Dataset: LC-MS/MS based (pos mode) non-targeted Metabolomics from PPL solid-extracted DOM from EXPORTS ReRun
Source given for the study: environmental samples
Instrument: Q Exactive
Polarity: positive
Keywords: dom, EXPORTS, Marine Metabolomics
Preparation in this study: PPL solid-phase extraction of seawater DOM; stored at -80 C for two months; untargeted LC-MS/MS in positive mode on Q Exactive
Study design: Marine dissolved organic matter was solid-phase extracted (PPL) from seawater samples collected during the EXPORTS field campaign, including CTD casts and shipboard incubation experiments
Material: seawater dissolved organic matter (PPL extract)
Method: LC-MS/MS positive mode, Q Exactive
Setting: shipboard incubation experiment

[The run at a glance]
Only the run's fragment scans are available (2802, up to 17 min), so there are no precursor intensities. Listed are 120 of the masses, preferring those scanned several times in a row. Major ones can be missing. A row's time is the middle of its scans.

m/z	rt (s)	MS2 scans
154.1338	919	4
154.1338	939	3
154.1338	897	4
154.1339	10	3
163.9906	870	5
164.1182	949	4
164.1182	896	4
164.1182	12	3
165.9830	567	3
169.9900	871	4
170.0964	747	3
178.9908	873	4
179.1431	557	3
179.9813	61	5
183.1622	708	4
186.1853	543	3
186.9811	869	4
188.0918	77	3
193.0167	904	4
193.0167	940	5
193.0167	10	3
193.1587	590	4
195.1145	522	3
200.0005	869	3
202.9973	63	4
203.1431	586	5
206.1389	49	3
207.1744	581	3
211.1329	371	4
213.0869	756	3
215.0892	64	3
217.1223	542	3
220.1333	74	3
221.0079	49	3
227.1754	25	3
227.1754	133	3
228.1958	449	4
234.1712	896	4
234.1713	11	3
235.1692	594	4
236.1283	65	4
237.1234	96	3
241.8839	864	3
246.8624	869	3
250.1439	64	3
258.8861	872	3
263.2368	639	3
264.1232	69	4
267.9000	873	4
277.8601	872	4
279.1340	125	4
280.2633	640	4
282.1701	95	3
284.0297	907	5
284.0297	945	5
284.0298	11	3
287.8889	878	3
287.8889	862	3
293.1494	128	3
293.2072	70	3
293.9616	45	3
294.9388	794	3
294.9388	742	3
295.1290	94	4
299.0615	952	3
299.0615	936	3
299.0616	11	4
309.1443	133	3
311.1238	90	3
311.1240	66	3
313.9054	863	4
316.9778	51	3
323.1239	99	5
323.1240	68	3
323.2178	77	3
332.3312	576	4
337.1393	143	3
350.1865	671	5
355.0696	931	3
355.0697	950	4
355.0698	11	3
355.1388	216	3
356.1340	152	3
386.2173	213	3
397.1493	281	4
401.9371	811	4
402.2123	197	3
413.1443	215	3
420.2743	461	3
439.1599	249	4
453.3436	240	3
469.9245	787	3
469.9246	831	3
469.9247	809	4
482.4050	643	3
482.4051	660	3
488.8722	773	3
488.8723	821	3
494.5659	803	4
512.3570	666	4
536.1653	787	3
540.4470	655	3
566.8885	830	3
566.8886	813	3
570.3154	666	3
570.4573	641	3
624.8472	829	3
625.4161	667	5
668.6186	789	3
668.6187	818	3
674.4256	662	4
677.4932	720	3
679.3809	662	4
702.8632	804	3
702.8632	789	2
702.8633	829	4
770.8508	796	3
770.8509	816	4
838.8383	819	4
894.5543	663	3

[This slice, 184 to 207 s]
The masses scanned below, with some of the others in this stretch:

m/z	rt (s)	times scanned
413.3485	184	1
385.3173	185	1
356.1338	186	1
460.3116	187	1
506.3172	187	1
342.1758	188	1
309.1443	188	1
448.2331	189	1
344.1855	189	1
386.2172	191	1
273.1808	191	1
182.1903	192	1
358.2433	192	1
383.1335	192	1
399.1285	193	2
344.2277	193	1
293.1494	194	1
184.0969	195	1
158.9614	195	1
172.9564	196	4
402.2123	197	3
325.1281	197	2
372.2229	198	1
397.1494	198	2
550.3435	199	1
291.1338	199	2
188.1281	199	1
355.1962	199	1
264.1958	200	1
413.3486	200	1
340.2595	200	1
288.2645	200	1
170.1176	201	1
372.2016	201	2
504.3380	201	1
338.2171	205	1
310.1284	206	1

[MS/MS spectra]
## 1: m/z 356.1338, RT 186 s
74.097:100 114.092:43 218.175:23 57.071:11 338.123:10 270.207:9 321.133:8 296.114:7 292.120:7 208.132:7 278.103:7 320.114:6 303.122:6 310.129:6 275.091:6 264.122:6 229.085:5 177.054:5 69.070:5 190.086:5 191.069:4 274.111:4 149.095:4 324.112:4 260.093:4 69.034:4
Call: Tentative composition C16H22NO8+.
Fragment ions: 338.123: C16H20NO7+ loss of H2O; 320.114: C16H18NO6+ loss of 2 H2O; 310.129: C15H20NO6+ loss of CH2O2; 296.114: C14H18NO6+ loss of C2H4O2; 278.103: C14H16NO5+ loss of C2H6O3; 260.093: C14H14NO4+; 190.086: C11H12NO2+ loss of C5H10O6; 114.092: C6H12NO+; 74.097: C4H12N+; 69.070: C5H9+; 69.034: C4H5O+; 57.071: C4H9+

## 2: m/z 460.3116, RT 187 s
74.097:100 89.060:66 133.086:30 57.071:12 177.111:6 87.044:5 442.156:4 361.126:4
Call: Tentative composition C20H46NO10+.
Fragment ions: 133.086: C6H13O3+; 89.060: C4H9O2+; 87.044: C4H7O2+; 57.071: C4H9+

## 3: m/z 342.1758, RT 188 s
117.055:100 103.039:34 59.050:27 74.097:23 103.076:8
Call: The ion is C13H28NO9+. Likely class: Carboxylic acids and derivatives. This scan alone may not settle the call.
Fragment ions: 117.055: C5H9O3+; 103.076: C5H11O2+; 103.039: C4H7O3+; 59.050: C3H7O+

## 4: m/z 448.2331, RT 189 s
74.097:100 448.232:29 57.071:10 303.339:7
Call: By mass alone: 74.097 C4H12N+. Formula candidates: C24H34NO7+, score 0.26.

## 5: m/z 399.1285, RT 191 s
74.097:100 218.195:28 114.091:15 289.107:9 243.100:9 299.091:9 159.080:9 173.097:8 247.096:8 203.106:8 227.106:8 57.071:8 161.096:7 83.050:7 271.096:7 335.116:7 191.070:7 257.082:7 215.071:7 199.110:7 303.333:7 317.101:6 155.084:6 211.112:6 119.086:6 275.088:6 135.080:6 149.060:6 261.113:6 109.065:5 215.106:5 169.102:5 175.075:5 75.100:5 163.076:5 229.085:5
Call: Tentative composition C18H23O10+. This scan alone may not settle the call. Some main peaks are unassigned, so the spectrum may be mixed.

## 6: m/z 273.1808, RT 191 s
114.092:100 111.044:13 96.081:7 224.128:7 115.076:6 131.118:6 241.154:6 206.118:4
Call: C13H25N2O4+; most likely C13H24N2O4 as [M+H]+. No structure assigned. Likely class: Fatty Acyls.
Fragment ions: 241.154: C12H21N2O3+ loss of CH4O; 224.128: C12H18NO3+; 206.118: C12H16NO2+; 131.118: C6H15N2O+ loss of C7H10O3; 115.076: C6H11O2+ loss of C7H14N2O2; 114.092: C6H12NO+ loss of C7H13NO3; 111.044: C6H7O2+ loss of C7H18N2O2; 96.081: C6H10N+ loss of C7H15NO4
Candidates for C13H24N2O4 [M+H]+, with the chance of each: 7% NC(=O)CCCCCNC(=O)CCCCCC(=O)O (in silico); 5% COC(=O)CCCCC(=O)NCCCCCC(N)=O (in silico); 88% not listed

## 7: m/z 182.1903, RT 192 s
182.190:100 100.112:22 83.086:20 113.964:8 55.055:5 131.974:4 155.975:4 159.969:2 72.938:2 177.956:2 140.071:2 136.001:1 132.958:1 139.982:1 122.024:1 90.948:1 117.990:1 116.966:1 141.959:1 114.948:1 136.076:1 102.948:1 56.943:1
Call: The ion is C12H24N+. This scan alone may not settle the call.
Fragment ions: 182.190: C12H24N+ precursor; 100.112: C6H14N+ loss of C6H10; 83.086: C6H11+ loss of C6H13N; 55.055: C4H7+ loss of C8H17N

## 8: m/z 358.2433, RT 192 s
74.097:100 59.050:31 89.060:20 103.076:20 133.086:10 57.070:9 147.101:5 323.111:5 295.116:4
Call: Tentative composition C15H36NO8+. Likely class: Organooxygen compounds.
Fragment ions: 147.101: C7H15O3+; 133.086: C6H13O3+; 103.076: C5H11O2+; 89.060: C4H9O2+; 59.050: C3H7O+; 57.070: C4H9+

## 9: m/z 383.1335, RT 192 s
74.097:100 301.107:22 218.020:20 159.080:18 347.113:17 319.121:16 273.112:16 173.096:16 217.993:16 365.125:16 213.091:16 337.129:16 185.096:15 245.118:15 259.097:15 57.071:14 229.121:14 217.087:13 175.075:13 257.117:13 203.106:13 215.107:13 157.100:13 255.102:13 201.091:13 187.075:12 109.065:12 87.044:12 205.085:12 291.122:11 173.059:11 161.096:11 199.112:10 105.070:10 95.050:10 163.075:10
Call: C18H23O9+; most likely C18H22O9 as [M+H]+. No structure assigned.
Fragment ions: 347.113: C18H19O7+ loss of 2 H2O; 337.129: C17H21O7+ loss of CH2O2; 301.107: C17H17O5+; 273.112: C16H17O4+ loss of C2H6O5; 259.097: C15H15O4+ loss of C3H8O5; 257.117: C16H17O3+ loss of C2H6O6; 255.102: C16H15O3+; 245.118: C15H17O3+ loss of C3H6O6; 217.087: C13H13O3+ loss of C5H10O6; 215.107: C14H15O2+ loss of C4H8O7; 213.091: C14H13O2+ loss of C4H10O7; 205.085: C12H13O3+ loss of C6H10O6; 203.106: C13H15O2+ loss of C5H8O7; 201.091: C13H13O2+ loss of C5H10O7; 199.112: C14H15O+ loss of C4H8O8; 187.075: C12H11O2+ loss of C6H12O7; 185.096: C13H13O+ loss of C5H10O8; 175.075: C11H11O2+; 173.096: C12H13O+; 173.059: C11H9O2+; 163.075: C10H11O2+; 161.096: C11H13O+; 159.080: C11H11O+; 109.065: C7H9O+; 105.070: C8H9+; 95.050: C6H7O+; 87.044: C4H7O2+; 57.071: C4H9+

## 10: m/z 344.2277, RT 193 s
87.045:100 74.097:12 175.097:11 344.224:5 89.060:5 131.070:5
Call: [M+NH4]+ of C14H30O8; best candidate, uncertain: heptaethylene glycol, OCCOCCOCCOCCOCCOCCOCCO.
Fragment ions: 175.097: C8H15O4+; 131.070: C6H11O3+; 89.060: C4H9O2+; 87.045: C4H7O2+
Candidates for C14H30O8 [M+NH4]+, with the chance of each: 64% heptaethylene glycol, OCCOCCOCCOCCOCCOCCOCCO; 36% not listed

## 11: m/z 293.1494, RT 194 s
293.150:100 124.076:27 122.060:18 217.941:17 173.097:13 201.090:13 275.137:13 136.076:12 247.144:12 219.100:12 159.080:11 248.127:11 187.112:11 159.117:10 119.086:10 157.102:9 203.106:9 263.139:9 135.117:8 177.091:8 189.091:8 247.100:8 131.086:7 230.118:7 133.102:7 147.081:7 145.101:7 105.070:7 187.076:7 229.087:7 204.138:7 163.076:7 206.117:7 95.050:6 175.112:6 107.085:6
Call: Tentative composition C15H21N2O4+. This scan alone may not settle the call.
Fragment ions: 293.150: C15H21N2O4+ precursor; 263.139: C14H19N2O3+ loss of CH2O; 247.144: C14H19N2O2+ loss of CH2O2; 230.118: C14H16NO2+ loss of CH5NO2; 229.087: C14H13O3+; 206.117: C12H16NO2+ loss of C3H5NO2; 204.138: C13H18NO+ loss of C2H3NO3; 203.106: C13H15O2+ loss of C2H6N2O2; 201.090: C13H13O2+ loss of C2H8N2O2; 189.091: C12H13O2+ loss of C3H8N2O2; 187.112: C13H15O+ loss of C2H6N2O3; 187.076: C12H11O2+ loss of C3H10N2O2; 177.091: C11H13O2+ loss of C4H8N2O2; 175.112: C12H15O+ loss of C3H6N2O3; 173.097: C12H13O+ loss of C3H8N2O3; 163.076: C10H11O2+ loss of C5H10N2O2; 159.117: C12H15+ loss of C3H6N2O4; 159.080: C11H11O+ loss of C4H10N2O3; 157.102: C12H13+ loss of C3H8N2O4; 147.081: C10H11O+ loss of C5H10N2O3; 145.101: C11H13+ loss of C4H8N2O4; 136.076: C8H10NO+ loss of C7H11NO3; 135.117: C10H15+ loss of C5H6N2O4; 133.102: C10H13+ loss of C5H8N2O4; 131.086: C10H11+ loss of C5H10N2O4; 124.076: C7H10NO+ loss of C8H11NO3; 122.060: C7H8NO+ loss of C8H13NO3; 119.086: C9H11+ loss of C6H10N2O4; 107.085: C8H11+ loss of C7H10N2O4; 105.070: C8H9+ loss of C7H12N2O4; 95.050: C6H7O+ loss of C9H14N2O3

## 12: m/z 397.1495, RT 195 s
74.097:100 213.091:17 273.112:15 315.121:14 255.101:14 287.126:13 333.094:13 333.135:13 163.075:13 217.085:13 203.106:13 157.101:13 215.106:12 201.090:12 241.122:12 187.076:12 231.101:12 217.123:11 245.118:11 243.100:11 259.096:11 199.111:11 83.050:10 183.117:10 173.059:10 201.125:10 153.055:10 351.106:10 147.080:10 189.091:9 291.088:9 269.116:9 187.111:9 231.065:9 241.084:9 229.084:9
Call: The ion is C19H25O9+. This scan alone may not settle the call.

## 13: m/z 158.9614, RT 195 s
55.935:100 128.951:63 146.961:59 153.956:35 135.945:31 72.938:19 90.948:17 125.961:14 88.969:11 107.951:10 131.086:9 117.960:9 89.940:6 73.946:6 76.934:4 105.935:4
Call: Reads as salt cluster ion.

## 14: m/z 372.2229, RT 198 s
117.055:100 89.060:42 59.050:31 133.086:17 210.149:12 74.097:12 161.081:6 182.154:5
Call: [M+NH4]+ of C15H30O9; best candidate, uncertain: COC(=O)COCCOCCOCCOCCOCCOCCO. Likely class: Carboxylic acids and derivatives.
Fragment ions: 210.149: C12H20NO2+; 182.154: C11H20NO+; 161.081: C7H13O4+; 133.086: C6H13O3+; 117.055: C5H9O3+; 89.060: C4H9O2+; 59.050: C3H7O+
Candidates for C15H30O9 [M+NH4]+, with the chance of each: 52% COC(=O)COCCOCCOCCOCCOCCOCCO; 4% O=C(O)CCOCCOCCOCCOCCOCCOCCO; 4% COCC(=O)OCCOCCOCCOCCOCCOCCO; 40% not listed

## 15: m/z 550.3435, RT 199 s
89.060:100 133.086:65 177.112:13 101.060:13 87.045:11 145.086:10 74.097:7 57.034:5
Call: Tentatively OCCOCCOCCOCC(COCCOCCO)(COCCOCCO)COCCOCCO or a related isomer (C23H48O13, [M+NH4]+).
Fragment ions: 177.112: C8H17O4+; 145.086: C7H13O3+; 133.086: C6H13O3+; 101.060: C5H9O2+; 89.060: C4H9O2+; 87.045: C4H7O2+; 57.034: C3H5O+

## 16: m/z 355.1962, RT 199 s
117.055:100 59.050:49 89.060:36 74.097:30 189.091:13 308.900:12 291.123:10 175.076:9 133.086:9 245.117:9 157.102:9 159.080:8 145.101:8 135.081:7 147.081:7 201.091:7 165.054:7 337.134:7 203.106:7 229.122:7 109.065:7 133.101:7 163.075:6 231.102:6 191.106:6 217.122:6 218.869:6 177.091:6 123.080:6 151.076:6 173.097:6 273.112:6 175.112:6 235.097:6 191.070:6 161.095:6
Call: Elutes with scan 14, and together they fit one molecule, C15H30O9, as [M+NH4]+ there and [M+H]+ here. Tentatively COC(=O)COCCOCCOCCOCCOCCOCCO or a related isomer (C15H30O9, [M+H]+).
Fragment ions: 191.106: C12H15O2+; 191.070: C11H11O3+; 189.091: C12H13O2+; 177.091: C11H13O2+; 175.112: C12H15O+; 175.076: C11H11O2+; 173.097: C12H13O+; 163.075: C10H11O2+; 159.080: C11H11O+; 157.102: C12H13+; 151.076: C9H11O2+; 147.081: C10H11O+; 145.101: C11H13+; 135.081: C9H11O+; 133.101: C10H13+; 133.086: C6H13O3+; 123.080: C8H11O+; 117.055: C5H9O3+; 109.065: C7H9O+; 89.060: C4H9O2+; 59.050: C3H7O+
Candidates for C15H30O9 [M+H]+, with the chance of each: 41% COC(=O)COCCOCCOCCOCCOCCOCCO; 6% O=C(O)CCOCCOCCOCCOCCOCCOCCO; 53% not listed

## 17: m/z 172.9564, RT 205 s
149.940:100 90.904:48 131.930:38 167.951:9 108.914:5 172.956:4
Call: Reads as inorganic or metal-containing ion.

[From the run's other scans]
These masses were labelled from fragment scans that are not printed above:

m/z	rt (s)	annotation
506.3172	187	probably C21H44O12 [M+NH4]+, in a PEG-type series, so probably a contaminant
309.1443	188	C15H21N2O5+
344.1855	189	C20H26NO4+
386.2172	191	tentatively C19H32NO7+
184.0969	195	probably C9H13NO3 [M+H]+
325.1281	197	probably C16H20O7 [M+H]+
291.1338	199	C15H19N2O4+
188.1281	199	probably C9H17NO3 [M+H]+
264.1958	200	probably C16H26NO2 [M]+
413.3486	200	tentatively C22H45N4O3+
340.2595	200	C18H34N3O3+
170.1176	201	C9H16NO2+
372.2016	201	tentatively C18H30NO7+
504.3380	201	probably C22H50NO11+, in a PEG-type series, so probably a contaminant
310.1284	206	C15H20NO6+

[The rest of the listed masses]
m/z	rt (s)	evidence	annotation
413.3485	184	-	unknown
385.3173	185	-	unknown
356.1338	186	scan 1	tentatively C16H22NO8+
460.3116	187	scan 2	tentatively C20H46NO10+, in a PEG-type series, so probably a contaminant
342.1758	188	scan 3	probably C13H28NO9+
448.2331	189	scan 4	unknown
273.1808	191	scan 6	probably C13H24N2O4 [M+H]+
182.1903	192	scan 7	probably C12H24N+
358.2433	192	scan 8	tentatively C15H36NO8+
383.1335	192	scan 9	probably C18H22O9 [M+H]+
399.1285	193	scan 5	tentatively C18H23O10+ (the spectrum may be mixed)
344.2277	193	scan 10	tentatively heptaethylene glycol, C14H30O8 [M+NH4]+, usually a lab contaminant
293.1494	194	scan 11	tentatively C15H21N2O4+
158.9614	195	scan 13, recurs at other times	probably a salt cluster ion (perhaps background, or a peak's tail)
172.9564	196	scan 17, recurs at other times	probably an inorganic or metal-containing ion (perhaps background, or a peak's tail)
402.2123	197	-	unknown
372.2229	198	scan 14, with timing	probably [M+NH4]+ of the molecule that gives 355.1962 (tentatively COC(=O)COCCOCCOCCOCCOCCOCCO or an isomer), usually a lab contaminant
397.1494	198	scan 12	probably C19H25O9+
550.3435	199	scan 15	tentatively OCCOCCOCCOCC(COCCOCCO)(COCCOCCO)COCCOCCO or an isomer, C23H48O13 [M+NH4]+, usually a lab contaminant
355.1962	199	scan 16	tentatively COC(=O)COCCOCCOCCOCCOCCOCCO or an isomer, C15H30O9 [M+H]+, usually a lab contaminant
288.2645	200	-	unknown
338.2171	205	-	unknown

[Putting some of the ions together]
- At 199 s, 2 masses probably come from one molecule, tentatively COC(=O)COCCOCCOCCOCCOCCOCCO or an isomer (C15H30O9), usually a lab contaminant: 355.1962 [M+H]+ and 372.2229 [M+NH4]+.